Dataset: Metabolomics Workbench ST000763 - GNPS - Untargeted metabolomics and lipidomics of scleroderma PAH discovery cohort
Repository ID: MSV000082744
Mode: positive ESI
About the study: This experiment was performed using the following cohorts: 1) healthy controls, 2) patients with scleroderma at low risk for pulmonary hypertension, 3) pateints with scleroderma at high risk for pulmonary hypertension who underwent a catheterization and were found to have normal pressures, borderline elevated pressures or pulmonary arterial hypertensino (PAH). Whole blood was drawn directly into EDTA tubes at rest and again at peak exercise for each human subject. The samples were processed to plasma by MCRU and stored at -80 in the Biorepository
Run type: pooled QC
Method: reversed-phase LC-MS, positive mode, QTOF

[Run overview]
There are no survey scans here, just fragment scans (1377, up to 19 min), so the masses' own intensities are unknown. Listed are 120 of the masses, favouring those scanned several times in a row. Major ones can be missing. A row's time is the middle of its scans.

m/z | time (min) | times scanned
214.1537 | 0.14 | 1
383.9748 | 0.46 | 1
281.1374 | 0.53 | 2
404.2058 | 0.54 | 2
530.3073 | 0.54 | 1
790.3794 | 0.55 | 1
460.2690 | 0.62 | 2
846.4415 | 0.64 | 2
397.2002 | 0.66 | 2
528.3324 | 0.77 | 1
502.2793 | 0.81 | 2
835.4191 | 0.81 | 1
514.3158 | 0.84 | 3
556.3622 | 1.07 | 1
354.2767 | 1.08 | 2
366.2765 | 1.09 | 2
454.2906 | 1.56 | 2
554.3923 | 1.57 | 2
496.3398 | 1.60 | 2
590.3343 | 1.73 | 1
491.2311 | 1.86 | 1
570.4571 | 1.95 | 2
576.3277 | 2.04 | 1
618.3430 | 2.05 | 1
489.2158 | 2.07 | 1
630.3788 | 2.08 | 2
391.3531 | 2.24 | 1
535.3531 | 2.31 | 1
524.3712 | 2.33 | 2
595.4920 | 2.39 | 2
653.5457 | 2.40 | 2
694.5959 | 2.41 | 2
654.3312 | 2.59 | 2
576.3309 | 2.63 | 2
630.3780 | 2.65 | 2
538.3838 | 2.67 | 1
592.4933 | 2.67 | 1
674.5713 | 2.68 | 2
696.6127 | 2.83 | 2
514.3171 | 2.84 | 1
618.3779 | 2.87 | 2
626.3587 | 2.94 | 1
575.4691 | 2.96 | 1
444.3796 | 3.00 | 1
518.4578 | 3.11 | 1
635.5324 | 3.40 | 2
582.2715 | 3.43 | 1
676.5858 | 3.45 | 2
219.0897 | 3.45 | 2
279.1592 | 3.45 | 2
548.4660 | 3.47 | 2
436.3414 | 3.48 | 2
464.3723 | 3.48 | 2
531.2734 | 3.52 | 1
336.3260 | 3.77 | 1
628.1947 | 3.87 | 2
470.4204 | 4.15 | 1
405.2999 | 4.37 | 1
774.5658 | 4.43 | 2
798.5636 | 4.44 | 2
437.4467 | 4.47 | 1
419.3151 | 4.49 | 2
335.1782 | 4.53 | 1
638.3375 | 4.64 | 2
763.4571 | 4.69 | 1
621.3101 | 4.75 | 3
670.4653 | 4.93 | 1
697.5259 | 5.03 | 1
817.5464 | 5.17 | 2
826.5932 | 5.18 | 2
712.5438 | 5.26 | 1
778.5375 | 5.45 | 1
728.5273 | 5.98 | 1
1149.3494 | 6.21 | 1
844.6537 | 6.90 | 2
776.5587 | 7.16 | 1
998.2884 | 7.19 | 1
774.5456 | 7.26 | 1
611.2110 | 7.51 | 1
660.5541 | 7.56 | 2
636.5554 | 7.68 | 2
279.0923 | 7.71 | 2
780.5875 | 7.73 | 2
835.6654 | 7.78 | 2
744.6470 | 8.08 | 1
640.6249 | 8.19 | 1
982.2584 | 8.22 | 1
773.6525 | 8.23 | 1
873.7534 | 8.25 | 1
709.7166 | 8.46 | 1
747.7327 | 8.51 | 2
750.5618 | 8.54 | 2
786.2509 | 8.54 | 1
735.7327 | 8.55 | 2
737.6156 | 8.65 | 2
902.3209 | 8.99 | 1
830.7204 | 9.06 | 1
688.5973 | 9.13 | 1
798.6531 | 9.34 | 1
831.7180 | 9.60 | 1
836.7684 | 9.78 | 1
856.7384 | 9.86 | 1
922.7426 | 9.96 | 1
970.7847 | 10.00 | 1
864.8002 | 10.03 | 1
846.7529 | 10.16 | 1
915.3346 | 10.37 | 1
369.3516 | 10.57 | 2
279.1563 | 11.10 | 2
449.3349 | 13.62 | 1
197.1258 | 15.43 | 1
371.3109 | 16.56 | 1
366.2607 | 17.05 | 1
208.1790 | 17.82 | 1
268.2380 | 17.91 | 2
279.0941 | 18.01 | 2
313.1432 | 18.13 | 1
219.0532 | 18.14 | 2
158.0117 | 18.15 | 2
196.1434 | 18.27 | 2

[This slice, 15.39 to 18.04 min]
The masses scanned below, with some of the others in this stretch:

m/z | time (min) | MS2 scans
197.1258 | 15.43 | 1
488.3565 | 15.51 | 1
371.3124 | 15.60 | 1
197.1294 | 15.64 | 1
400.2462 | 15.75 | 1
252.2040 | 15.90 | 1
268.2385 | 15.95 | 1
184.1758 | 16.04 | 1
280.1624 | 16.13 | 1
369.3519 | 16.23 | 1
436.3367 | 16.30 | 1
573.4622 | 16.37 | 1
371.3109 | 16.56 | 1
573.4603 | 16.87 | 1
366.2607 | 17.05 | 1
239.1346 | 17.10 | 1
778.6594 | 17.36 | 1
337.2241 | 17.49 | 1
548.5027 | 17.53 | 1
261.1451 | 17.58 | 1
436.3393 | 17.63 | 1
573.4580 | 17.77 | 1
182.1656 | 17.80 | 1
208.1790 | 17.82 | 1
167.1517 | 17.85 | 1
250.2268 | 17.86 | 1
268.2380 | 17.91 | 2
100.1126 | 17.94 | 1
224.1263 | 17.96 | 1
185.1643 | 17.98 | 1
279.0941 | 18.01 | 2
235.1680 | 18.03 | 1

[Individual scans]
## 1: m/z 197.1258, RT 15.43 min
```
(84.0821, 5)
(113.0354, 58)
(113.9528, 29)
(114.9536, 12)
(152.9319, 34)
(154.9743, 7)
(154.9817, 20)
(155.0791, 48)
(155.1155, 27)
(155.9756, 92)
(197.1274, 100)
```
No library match. No confident formula. Losses from the precursor: C2H2O to 155.1155, C3H6 to 155.0791.

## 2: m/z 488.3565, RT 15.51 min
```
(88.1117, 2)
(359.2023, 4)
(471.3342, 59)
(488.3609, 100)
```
[M+NH4]+ of C26H46O7; best candidate, uncertain: CC(C)(C)CC(C)(C)c1ccc(OCCOCCOCCOCCOCCOCCO)cc1. This scan alone may not settle the call. (p = 0.60).
Structure candidates for C26H46O7 [M+NH4]+, most likely first: CC(C)(C)CC(C)(C)c1ccc(OCCOCCOCCOCCOCCOCCO)cc1, p=60%; something else, p=40%
Annotated peaks: 471.3342: C26H47O7+; 488.3609: C26H50NO7+ precursor

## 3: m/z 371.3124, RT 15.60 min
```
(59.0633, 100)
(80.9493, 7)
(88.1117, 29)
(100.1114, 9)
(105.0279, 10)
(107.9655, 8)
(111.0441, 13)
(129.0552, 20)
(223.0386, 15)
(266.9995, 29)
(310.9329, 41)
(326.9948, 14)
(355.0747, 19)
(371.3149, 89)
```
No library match. No confident formula. Low-mass fragments fit 129.0552 C6H9O3+, 100.1114 C6H14N+, 88.1117 C5H14N+.

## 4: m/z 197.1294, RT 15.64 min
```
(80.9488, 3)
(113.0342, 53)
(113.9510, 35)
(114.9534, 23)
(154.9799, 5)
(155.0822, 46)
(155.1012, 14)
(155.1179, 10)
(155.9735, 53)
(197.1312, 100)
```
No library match. No confident formula. Losses from the precursor: C3H6 to 155.0822. Low-mass fragments fit 113.0342 C4H5N2O2+.

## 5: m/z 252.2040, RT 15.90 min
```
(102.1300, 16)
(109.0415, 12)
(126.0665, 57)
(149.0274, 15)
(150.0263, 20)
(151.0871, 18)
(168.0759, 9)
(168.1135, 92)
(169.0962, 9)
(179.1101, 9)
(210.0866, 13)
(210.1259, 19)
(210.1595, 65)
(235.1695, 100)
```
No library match. No confident formula.

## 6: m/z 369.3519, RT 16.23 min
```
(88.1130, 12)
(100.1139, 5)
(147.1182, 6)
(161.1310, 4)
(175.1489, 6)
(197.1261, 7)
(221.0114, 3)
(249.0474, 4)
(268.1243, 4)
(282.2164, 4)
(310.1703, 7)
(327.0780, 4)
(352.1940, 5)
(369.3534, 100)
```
Best ion formula, uncertain: C27H45+. This scan alone may not settle the call.

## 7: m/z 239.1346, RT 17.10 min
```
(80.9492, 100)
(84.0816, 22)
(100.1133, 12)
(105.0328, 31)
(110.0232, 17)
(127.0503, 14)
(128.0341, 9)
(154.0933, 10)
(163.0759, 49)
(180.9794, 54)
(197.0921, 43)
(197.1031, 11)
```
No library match. No confident formula. Low-mass fragments fit 84.0816 C5H10N+. Possible markers: 84.0816 (lysine or pipecolate immonium).

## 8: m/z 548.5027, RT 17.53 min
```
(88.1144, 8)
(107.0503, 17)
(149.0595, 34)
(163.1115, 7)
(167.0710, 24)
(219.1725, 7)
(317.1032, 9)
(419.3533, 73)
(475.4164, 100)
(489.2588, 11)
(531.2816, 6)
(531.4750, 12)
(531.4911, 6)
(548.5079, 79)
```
[M+NH4]+ of C35H62O3; probably Irganox 1076, CCCCCCCCCCCCCCCCCCOC(=O)CCc1cc(C(C)(C)C)c(O)c(C(C)(C)C)c1 or a near isomer. (p = 0.85).
Structure candidates for C35H62O3 [M+NH4]+, most likely first: Irganox 1076, CCCCCCCCCCCCCCCCCCOC(=O)CCc1cc(C(C)(C)C)c(O)c(C(C)(C)C)c1, p=44%; octadecyl 3-(2,3-ditert-butyl-4-hydroxyphenyl)propanoate, CCCCCCCCCCCCCCCCCCOC(=O)CCc1ccc(O)c(C(C)(C)C)c1C(C)(C)C, p=3%; something else, p=53%
Annotated peaks: 107.0503: C7H7O+; 149.0595: C9H9O2+; 163.1115: C11H15O+; 167.0710: C9H11O3+; 419.3533: C27H47O3+; 475.4164: C31H55O3+; 531.4750: C35H63O3+; 548.5079: C35H66NO3+ precursor

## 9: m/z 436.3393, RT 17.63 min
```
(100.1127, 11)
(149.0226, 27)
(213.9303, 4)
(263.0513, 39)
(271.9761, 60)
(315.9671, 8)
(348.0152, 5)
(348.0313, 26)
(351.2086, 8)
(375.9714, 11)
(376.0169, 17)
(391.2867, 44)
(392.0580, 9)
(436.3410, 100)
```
Best ion formula, uncertain: C26H46NO4+. This scan alone may not settle the call.

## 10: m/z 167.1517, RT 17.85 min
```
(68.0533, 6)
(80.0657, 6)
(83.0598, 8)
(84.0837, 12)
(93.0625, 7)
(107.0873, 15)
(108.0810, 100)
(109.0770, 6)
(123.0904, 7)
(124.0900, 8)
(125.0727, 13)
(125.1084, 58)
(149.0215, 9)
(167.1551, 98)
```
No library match. No confident formula.

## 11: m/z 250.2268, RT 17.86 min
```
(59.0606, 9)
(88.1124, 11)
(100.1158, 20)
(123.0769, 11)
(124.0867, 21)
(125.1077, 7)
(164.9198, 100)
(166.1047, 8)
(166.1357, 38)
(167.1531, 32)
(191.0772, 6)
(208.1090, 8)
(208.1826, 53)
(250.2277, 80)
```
Best ion formula, uncertain: C15H28N3+. This scan alone may not settle the call.

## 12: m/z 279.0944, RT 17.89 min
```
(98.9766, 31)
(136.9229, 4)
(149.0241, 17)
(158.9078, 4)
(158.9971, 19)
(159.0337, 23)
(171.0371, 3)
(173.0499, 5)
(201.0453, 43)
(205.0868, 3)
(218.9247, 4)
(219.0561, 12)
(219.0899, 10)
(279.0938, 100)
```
Best ion formula, uncertain: C18H16OP+. This scan alone may not settle the call.

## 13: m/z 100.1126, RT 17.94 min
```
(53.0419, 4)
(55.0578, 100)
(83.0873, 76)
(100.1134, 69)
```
The ion is C6H14N+.

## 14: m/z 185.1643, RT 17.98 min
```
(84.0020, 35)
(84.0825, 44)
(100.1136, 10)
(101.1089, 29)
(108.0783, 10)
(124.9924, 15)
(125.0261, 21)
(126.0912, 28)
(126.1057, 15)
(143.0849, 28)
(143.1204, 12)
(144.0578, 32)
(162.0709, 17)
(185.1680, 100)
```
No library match. No confident formula. Losses from the precursor: C3H9N to 126.0912.

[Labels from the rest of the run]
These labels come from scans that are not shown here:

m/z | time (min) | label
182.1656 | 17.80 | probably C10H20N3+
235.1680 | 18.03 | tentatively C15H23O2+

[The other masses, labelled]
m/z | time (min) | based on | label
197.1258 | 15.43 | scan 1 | no label
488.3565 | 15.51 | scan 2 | tentatively CC(C)(C)CC(C)(C)c1ccc(OCCOCCOCCOCCOCCOCCO)cc1, C26H46O7 [M+NH4]+, usually a lab contaminant
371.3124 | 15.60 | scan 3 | no label
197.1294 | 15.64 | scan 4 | no label
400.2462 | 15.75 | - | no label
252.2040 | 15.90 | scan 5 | no label
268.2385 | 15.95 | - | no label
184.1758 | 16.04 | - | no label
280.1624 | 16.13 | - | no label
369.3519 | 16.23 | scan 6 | tentatively C27H45+
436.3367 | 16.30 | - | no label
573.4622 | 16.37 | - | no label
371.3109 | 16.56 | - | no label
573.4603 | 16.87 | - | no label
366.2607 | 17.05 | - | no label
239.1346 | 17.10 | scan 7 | no label
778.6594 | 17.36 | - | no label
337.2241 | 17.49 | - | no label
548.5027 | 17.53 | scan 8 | likely Irganox 1076 or an isomer, C35H62O3 [M+NH4]+, usually a lab contaminant
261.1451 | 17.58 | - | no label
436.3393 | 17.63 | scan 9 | tentatively C26H46NO4+
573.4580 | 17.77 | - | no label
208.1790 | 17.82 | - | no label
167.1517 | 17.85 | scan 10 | no label
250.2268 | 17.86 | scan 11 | tentatively C15H28N3+
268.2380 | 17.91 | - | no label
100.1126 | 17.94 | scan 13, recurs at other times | probably C6H14N+ (perhaps background, or a peak's tail)
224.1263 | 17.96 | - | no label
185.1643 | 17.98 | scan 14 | no label
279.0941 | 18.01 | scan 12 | tentatively C18H16OP+